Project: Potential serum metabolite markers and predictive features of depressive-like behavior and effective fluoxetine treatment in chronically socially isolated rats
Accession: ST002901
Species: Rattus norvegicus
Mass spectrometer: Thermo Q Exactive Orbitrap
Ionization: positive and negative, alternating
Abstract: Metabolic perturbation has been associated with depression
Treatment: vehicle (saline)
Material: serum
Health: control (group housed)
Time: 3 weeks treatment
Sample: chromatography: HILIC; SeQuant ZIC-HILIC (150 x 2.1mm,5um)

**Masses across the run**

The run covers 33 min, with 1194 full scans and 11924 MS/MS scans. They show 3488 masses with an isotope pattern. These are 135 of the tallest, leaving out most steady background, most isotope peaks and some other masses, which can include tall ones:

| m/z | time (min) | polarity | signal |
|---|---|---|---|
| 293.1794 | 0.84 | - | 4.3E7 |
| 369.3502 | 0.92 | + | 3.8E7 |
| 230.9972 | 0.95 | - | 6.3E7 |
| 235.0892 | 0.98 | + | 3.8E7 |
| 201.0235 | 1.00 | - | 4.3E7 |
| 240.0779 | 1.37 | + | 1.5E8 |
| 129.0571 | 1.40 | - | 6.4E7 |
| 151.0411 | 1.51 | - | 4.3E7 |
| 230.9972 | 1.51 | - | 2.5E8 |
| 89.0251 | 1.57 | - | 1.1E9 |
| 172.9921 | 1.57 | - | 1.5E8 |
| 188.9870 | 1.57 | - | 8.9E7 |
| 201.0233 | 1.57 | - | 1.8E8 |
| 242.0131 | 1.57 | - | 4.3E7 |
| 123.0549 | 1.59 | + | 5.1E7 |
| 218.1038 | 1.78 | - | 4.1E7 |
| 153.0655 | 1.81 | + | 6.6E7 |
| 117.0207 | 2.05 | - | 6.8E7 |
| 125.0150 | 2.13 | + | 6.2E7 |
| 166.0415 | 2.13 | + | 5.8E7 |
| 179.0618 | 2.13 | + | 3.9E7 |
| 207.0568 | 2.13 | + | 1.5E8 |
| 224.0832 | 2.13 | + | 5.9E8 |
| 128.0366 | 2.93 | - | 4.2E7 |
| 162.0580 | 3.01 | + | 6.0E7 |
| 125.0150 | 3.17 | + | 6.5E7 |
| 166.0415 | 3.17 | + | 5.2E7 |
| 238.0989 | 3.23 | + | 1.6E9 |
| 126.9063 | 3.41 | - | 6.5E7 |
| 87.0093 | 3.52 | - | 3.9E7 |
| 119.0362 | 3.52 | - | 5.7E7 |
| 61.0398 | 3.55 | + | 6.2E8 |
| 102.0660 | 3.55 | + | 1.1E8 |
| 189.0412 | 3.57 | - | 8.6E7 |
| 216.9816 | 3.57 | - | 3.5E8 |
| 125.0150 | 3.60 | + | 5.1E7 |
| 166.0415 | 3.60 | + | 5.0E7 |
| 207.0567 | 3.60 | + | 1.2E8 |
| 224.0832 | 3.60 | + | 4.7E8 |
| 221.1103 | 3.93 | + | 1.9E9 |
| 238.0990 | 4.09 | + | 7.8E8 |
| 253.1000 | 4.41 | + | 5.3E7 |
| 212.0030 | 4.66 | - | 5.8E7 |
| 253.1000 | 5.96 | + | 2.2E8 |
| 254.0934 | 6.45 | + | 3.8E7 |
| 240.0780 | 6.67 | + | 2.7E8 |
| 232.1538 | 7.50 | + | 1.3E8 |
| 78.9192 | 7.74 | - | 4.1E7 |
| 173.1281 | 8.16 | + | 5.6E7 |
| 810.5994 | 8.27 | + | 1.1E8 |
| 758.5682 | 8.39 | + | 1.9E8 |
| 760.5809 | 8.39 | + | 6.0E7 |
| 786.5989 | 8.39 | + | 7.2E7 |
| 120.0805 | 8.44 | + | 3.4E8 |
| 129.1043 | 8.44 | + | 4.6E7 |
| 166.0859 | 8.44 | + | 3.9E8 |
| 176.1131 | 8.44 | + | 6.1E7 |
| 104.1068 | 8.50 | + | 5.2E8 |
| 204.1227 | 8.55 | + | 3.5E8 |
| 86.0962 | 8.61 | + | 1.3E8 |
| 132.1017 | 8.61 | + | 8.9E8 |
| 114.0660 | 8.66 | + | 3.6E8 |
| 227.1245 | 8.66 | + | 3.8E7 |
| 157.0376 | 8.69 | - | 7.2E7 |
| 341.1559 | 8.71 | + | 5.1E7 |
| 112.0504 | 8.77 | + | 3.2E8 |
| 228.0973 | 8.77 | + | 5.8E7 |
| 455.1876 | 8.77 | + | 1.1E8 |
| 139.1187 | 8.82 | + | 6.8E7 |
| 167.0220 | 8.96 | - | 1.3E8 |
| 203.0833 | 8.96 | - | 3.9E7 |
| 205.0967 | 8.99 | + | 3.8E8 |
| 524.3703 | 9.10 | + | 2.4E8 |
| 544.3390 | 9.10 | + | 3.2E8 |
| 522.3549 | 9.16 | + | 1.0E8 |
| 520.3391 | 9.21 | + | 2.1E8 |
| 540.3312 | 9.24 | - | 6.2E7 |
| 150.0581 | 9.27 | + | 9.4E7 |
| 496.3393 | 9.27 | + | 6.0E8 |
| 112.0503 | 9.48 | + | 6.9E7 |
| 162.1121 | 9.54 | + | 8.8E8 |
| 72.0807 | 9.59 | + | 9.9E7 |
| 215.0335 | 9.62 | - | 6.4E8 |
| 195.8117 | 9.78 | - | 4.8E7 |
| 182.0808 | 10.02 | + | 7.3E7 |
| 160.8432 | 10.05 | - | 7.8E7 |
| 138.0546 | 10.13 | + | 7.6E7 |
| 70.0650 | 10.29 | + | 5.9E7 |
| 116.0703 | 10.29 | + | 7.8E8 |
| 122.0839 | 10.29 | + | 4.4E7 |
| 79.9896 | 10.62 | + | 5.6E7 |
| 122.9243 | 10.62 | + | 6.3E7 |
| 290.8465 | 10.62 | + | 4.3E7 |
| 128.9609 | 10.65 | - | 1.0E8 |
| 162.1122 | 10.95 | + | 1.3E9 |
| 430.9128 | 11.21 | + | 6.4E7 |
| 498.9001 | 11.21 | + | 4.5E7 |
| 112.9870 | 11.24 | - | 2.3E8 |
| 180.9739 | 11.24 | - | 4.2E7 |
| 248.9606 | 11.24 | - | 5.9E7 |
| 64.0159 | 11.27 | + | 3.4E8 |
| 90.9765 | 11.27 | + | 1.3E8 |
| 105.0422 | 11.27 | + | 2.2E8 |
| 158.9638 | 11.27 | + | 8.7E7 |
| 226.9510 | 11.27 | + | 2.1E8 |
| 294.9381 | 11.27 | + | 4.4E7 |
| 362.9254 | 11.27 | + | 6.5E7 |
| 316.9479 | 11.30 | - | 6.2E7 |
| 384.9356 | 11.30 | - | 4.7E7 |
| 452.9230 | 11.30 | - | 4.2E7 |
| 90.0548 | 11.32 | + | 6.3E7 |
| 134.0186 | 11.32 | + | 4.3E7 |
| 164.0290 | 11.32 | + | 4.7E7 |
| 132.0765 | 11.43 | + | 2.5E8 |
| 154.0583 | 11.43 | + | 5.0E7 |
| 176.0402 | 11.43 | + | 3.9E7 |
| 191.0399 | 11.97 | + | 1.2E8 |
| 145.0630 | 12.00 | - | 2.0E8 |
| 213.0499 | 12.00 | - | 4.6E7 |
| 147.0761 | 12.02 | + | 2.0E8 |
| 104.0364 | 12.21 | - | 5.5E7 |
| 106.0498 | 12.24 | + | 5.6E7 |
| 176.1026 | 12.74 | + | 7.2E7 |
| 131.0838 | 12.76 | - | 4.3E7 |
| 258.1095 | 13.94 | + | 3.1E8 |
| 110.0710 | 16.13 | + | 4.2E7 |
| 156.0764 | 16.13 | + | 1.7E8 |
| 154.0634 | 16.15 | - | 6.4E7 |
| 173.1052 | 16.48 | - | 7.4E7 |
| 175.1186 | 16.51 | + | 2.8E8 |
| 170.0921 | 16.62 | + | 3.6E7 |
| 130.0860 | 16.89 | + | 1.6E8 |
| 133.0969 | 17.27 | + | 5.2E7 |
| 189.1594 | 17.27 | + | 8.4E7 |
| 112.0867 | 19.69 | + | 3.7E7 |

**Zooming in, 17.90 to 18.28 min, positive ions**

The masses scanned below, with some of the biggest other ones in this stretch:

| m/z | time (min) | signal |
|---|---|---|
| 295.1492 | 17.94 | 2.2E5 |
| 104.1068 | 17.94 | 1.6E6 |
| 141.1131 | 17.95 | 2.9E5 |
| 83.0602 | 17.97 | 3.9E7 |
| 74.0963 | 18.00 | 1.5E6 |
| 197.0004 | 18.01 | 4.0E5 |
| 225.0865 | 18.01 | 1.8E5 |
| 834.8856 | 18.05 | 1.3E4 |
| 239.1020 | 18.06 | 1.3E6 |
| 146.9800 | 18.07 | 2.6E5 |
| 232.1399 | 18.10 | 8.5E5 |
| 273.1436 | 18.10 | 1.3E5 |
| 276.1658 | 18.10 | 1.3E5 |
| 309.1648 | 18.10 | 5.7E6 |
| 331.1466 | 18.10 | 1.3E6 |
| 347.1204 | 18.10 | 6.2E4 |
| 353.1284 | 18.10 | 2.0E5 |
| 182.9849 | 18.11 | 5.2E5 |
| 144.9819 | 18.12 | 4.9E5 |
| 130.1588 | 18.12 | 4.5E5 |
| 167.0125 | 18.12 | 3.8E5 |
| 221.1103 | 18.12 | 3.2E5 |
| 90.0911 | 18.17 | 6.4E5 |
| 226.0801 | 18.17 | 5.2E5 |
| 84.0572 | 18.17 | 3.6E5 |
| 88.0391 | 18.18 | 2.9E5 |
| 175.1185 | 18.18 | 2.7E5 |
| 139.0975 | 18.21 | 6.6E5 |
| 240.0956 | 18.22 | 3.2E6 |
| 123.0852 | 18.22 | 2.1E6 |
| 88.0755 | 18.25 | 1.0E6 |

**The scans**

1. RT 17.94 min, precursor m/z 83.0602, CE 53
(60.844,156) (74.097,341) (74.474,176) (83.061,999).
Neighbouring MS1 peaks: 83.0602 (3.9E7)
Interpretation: Ion formula C4H7N2+; adduct and structure open. This scan alone may not settle the call.

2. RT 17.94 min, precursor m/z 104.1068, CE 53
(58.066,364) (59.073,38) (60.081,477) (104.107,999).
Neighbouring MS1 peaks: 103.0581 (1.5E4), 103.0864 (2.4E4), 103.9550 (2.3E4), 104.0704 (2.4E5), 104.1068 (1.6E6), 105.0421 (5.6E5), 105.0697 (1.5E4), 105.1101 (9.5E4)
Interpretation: Tentatively Choline, C[N+](C)(C)CCO (C5H14NO, [M]+).
Possible structures for C5H14NO [M]+ (probability): Choline, C[N+](C)(C)CCO: 0.59; other: 0.41
Annotated peaks: 104.107: C5H14NO+ precursor; 60.081: C3H10N+ (loss of C2H4O); 58.066: C3H8N+ (loss of C2H6O)

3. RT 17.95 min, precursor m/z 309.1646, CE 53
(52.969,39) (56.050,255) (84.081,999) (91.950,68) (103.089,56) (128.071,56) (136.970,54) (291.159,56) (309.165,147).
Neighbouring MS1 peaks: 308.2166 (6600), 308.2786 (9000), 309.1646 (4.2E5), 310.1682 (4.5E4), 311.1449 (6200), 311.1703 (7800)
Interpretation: Ion formula C12H25N2O7+; adduct and structure open. This scan alone may not settle the call.
Possible structures for C12H24N2O7 [M+H]+ (probability): fructosyl-lysine, NC(CCCCNCC(=O)C(O)C(O)C(O)CO)C(=O)O: 0.12; NCCCCC(NC1OC(CO)C(O)C(O)C1O)C(=O)O: 0.06; NC(CCCCNCC1(O)OCC(O)C(O)C1O)C(=O)O: 0.03; e-Fructoselysine, NC(CCCCNCC1(O)OC(CO)C(O)C1O)C(=O)O: 0.03; other: 0.76
Annotated peaks: 309.165: C12H25N2O7+ precursor; 128.071: C6H10NO2+ (loss of C6H15NO5); 84.081: C5H10N+; 56.050: C3H6N+

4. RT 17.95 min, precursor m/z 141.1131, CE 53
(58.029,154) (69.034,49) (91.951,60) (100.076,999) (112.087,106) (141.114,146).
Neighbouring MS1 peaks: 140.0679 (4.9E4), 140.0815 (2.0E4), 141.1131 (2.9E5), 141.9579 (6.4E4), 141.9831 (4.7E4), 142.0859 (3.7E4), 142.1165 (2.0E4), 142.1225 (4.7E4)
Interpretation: Ion formula probably C6H13N4+. This scan alone may not settle the call. Much of the strong signal is not assigned to this ion.

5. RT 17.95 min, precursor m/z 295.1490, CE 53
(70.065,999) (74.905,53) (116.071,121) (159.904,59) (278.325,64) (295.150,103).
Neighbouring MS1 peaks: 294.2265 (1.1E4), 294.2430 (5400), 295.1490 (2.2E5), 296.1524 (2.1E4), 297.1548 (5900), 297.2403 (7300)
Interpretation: Candidate ion formulas, none certain: C11H23N2O7+, score 0.67. The first would be C11H22N2O7 as [M+H]+. Under C11H23N2O7+: peaks explained: 116.071 C5H10NO2+, 70.065 C4H8N+. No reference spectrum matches.

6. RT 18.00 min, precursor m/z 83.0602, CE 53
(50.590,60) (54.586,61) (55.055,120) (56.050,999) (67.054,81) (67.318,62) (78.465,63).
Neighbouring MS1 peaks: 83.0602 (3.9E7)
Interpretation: C4H7N2+; most likely C4H6N2 as [M+H]+. No structure assigned. This scan alone may not settle the call.
Possible structures for C4H6N2 [M+H]+ (probability): Fomepizole, Cc1cn[nH]c1: 0.24; 4-methylimidazole, Cc1cnc[nH]1: 0.04; other: 0.72
Annotated peaks: 56.050: C3H6N+ (loss of HCN)

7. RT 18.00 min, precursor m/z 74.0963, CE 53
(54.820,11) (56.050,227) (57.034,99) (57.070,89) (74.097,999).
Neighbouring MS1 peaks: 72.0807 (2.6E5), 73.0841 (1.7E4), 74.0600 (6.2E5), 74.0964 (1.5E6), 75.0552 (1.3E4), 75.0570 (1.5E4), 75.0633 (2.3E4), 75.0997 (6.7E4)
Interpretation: Ion formula probably C4H12N+.

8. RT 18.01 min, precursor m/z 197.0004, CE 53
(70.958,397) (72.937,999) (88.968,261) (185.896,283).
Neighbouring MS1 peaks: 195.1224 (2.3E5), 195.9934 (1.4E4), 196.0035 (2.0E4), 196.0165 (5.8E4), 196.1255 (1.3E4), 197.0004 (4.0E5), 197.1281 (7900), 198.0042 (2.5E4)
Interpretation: Likely inorganic or metal-containing ion.

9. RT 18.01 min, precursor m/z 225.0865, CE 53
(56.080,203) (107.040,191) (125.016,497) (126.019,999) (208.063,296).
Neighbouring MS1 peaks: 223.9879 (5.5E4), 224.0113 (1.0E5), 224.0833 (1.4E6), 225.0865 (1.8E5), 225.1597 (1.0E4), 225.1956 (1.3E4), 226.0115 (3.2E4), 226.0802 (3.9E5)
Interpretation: Ion formula C12H15ClNO+; adduct and structure open. The selected precursor is its M+1 isotope peak.

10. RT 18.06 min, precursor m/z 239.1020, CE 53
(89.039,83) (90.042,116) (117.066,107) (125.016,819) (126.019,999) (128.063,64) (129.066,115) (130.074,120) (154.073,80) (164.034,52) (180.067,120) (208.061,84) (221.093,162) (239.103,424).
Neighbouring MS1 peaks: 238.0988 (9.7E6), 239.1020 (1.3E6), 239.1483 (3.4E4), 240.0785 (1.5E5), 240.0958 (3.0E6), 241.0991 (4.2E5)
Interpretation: Ion formula C13H17ClNO+; adduct and structure open. The selected precursor is its M+1 isotope peak.

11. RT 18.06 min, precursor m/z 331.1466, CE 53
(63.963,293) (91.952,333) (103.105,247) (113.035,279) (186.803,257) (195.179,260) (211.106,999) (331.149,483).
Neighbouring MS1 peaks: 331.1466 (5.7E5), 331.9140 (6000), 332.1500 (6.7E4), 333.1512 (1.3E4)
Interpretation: Elutes with scan 3, and together they fit one molecule, C12H24N2O7, as [M+H]+ there and [M+Na]+ here. That would make the ion C12H24N2NaO7+.

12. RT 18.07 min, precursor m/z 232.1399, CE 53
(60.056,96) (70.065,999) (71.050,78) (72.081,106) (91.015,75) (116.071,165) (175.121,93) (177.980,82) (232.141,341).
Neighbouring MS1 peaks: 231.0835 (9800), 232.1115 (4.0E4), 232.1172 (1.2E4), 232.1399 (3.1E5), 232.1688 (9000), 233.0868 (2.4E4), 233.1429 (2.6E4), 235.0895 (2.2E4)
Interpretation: C8H18N5O3+; most likely C8H17N5O3 as [M+H]+. No structure assigned.
Annotated peaks: 232.141: C8H18N5O3+ precursor; 116.071: C5H10NO2+ (loss of C3H8N4O); 72.081: C4H10N+ (loss of C4H8N4O3); 71.050: C4H7O+ (loss of C4H11N5O2); 70.065: C4H8N+ (loss of C4H10N4O3)

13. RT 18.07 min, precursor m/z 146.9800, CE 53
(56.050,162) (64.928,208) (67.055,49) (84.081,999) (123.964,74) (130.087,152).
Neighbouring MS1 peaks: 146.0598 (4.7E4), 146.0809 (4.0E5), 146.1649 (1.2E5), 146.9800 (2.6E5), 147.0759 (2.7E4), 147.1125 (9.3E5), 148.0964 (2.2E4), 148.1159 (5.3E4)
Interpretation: No formula scored well. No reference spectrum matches. The spectrum may be mixed.

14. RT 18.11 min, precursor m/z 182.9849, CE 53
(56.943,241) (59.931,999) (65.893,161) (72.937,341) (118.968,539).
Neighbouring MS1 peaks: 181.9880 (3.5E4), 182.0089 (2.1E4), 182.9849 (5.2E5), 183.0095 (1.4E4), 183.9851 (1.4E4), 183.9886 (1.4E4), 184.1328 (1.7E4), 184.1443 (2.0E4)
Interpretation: Likely inorganic or metal-containing ion.

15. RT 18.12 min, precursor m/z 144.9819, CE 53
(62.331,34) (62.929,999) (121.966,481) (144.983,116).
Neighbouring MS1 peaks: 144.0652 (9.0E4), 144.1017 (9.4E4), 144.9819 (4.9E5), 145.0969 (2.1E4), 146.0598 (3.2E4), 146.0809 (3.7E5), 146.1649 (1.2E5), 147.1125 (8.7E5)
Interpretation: Likely inorganic or metal-containing ion.

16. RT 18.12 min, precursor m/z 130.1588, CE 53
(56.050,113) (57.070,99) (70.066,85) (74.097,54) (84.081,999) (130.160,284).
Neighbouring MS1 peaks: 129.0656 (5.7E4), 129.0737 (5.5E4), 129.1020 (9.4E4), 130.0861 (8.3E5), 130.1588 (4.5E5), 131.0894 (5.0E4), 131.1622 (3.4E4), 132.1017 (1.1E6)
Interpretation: Ion formula probably C8H20N+. Much of the strong signal is not assigned to this ion. The spectrum may be mixed.

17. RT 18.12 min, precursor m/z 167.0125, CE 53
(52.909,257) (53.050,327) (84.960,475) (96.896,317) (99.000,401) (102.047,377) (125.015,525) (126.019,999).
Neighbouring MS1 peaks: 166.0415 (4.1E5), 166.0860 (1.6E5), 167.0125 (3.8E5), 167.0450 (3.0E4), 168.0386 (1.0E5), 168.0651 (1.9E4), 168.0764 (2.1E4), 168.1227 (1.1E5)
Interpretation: Likely inorganic or metal-containing ion. This scan alone may not settle the call.

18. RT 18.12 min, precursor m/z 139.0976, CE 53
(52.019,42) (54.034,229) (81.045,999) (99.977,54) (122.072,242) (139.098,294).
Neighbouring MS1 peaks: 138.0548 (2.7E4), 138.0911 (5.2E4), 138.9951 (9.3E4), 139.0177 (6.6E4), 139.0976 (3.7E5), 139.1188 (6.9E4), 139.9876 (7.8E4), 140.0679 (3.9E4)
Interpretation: Ion formula C6H11N4+; adduct and structure open.
Annotated peaks: 139.098: C6H11N4+ precursor; 122.072: C6H8N3+ (loss of NH3); 81.045: C4H5N2+ (loss of C2H6N2); 54.034: C3H4N+ (loss of C3H7N3); 52.019: C3H2N+ (loss of C3H9N3)

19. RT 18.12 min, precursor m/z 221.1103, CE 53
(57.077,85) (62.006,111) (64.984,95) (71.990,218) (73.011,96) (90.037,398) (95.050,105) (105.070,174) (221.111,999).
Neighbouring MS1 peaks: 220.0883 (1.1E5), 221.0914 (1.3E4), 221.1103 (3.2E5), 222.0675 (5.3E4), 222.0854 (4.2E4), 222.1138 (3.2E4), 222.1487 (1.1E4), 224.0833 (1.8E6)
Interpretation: Likely Xylazine, Cc1cccc(C)c1NC1=NCCCS1 or a close isomer (C12H16N2S, [M+H]+).
Possible structures for C12H16N2S [M+H]+ (probability): Xylazine, Cc1cccc(C)c1NC1=NCCCS1: 0.45; other: 0.55
Annotated peaks: 221.111: C12H17N2S+ precursor; 105.070: C8H9+ (loss of C4H8N2S); 90.037: C3H8NS+ (loss of C9H9N); 73.011: C3H5S+ (loss of C9H12N2); 71.990: C2H2NS+ (loss of C10H15N); 62.006: CH4NS+ (loss of C11H13N)

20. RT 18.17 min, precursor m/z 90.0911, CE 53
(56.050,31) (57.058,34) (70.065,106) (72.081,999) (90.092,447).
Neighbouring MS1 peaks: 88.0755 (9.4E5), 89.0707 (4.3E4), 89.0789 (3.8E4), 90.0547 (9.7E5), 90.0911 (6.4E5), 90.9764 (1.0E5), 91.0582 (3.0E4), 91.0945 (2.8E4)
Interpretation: Tentatively Dimethylethanolamine, CN(C)CCO (C4H11NO, [M+H]+). The spectrum may be mixed.
Possible structures for C4H11NO [M+H]+ (probability): Dimethylethanolamine, CN(C)CCO: 0.58; other: 0.42
Annotated peaks: 90.092: C4H12NO+ precursor; 72.081: C4H10N+ (loss of H2O)

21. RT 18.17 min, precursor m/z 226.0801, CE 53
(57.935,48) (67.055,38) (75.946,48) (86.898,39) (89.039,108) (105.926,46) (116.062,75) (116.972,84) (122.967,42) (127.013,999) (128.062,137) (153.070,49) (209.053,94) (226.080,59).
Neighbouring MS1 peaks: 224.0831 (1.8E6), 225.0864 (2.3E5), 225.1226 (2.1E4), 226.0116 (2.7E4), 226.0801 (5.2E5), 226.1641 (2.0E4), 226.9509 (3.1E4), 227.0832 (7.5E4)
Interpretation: Ion formula C12H15ClNO+; adduct and structure open. The selected precursor is its M+2 isotope peak.

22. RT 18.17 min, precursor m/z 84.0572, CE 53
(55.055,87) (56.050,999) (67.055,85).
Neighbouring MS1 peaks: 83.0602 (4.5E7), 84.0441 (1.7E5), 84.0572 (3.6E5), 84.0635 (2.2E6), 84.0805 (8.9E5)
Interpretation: C3H6N3+; most likely C3H5N3 as [M+H]+. No structure assigned. The spectrum may be mixed.

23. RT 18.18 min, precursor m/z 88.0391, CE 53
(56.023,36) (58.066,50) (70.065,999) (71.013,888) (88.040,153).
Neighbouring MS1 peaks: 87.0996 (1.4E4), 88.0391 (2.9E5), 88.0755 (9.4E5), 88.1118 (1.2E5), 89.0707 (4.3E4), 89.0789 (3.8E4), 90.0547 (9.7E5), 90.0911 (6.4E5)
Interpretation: Ion formula C3H6NO2+; adduct and structure open. The spectrum may be mixed.

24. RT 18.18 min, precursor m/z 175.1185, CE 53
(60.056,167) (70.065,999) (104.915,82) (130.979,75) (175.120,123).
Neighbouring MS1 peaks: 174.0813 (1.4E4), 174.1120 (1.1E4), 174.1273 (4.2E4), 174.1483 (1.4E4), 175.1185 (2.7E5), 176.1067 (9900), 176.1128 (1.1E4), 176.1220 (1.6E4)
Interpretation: [M+H]+ of C6H14N4O2; a weak lead is Arginine, NC(N)=NCCCC(N)C(=O)O or something close to it.
Possible structures for C6H14N4O2 [M+H]+ (probability): Arginine, NC(N)=NCCCC(N)C(=O)O: 0.48; other: 0.52
Annotated peaks: 175.120: C6H15N4O2+ precursor; 70.065: C4H8N+ (loss of C2H7N3O2)

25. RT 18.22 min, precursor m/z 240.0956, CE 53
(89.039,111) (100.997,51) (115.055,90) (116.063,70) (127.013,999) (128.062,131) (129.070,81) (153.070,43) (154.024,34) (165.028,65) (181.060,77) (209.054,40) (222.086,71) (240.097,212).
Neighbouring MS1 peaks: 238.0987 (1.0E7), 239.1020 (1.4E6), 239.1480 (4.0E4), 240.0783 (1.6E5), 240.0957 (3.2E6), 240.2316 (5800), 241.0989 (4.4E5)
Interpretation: Ion formula C13H17ClNO+; adduct and structure open. The selected precursor is its M+2 isotope peak.

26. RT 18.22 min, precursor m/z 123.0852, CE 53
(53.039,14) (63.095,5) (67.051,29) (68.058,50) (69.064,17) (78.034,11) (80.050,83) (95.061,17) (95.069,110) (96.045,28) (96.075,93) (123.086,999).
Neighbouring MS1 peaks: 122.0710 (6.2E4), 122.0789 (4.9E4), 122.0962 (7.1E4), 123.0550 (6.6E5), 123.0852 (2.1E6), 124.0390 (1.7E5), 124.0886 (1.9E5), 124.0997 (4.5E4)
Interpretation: Losses from the precursor: HCN to 96.075. No formula scored well. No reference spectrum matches.

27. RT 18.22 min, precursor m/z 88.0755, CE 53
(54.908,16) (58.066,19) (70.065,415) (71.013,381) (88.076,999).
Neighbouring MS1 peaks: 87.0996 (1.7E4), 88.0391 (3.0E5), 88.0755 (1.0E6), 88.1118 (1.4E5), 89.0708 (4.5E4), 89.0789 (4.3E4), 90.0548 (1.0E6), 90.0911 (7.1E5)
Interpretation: C4H10NO+; most likely C4H9NO as [M+H]+. No structure assigned.
Possible structures for C4H9NO [M+H]+ (probability): 2-(1-Aziridinyl)ethanol, OCCN1CC1: 0.17; pyrrolidin-3-ol, OC1CCNC1: 0.06; Morpholine, C1COCCN1: 0.06; 3-aminobutan-2-one, CC(=O)C(C)N: 0.04; other: 0.67
Annotated peaks: 88.076: C4H10NO+ precursor; 70.065: C4H8N+ (loss of H2O); 58.066: C3H8N+ (loss of CH2O)

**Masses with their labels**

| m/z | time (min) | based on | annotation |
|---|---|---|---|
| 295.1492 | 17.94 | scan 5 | unassigned |
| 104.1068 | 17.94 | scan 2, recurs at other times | tentatively Choline, C5H14NO [M]+ (perhaps background, or a peak's tail) |
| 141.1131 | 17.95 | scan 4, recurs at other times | tentatively C6H13N4+ (the spectrum may be mixed) (perhaps background, or a peak's tail) |
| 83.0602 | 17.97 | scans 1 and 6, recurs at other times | probably C4H6N2 [M+H]+ (perhaps background, or a peak's tail) |
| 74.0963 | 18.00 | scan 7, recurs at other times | tentatively C4H12N+ (perhaps background, or a peak's tail) |
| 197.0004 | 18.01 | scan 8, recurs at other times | probably an inorganic or metal-containing ion (perhaps background, or a peak's tail) |
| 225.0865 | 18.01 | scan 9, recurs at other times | perhaps an isotope peak of C12H15ClNO+ (perhaps background, or a peak's tail) |
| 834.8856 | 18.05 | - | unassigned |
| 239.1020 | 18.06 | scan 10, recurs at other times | perhaps an isotope peak of C13H17ClNO+ (perhaps background, or a peak's tail) |
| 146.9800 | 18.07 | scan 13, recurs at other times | unassigned (perhaps background, or a peak's tail) |
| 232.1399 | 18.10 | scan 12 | probably C8H17N5O3 [M+H]+ |
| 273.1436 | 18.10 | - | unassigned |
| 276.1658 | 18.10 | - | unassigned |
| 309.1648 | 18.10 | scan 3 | probably C12H25N2O7+, which with 331.1466, 347.1204 and 353.1284 fits [M+H]+ of C12H24N2O7 |
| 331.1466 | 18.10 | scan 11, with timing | probably [M+Na]+ of the molecule that gives 309.1648 (C12H24N2O7) |
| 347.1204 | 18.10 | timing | probably [M+K]+ of the molecule that gives 309.1648 (C12H24N2O7) |
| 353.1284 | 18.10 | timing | probably [M+2Na-H]+ of the molecule that gives 309.1648 (C12H24N2O7) |
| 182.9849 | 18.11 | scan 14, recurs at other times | probably an inorganic or metal-containing ion (perhaps background, or a peak's tail) |
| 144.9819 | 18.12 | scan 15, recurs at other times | probably an inorganic or metal-containing ion (perhaps background, or a peak's tail) |
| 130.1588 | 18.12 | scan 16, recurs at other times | tentatively C8H20N+ (the spectrum may be mixed) (perhaps background, or a peak's tail) |
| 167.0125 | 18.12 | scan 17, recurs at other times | probably an inorganic or metal-containing ion (perhaps background, or a peak's tail) |
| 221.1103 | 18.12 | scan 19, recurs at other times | likely Xylazine or an isomer, C12H16N2S [M+H]+ (perhaps background, or a peak's tail) |
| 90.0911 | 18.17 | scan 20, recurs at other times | tentatively Dimethylethanolamine, C4H11NO [M+H]+ (the spectrum may be mixed) (perhaps background, or a peak's tail) |
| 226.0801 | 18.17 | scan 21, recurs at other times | perhaps an isotope peak of C12H15ClNO+ (perhaps background, or a peak's tail) |
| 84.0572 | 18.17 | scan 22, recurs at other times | probably C3H5N3 [M+H]+ (the spectrum may be mixed) (perhaps background, or a peak's tail) |
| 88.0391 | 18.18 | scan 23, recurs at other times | probably C3H6NO2+ (the spectrum may be mixed) (perhaps background, or a peak's tail) |
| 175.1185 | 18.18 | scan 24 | tentatively Arginine or an isomer, C6H14N4O2 [M+H]+ |
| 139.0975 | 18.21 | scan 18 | C6H11N4+ |
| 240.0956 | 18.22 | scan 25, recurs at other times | perhaps an isotope peak of C13H17ClNO+ (perhaps background, or a peak's tail) |
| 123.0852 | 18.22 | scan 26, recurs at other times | unassigned (perhaps background, or a peak's tail) |
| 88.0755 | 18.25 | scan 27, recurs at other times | probably C4H9NO [M+H]+ (perhaps background, or a peak's tail) |

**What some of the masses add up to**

- At 18.10 min, 4 masses probably come from one molecule, C12H24N2O7: 309.1648 [M+H]+, 331.1466 [M+Na]+, 347.1204 [M+K]+ and 353.1284 [M+2Na-H]+.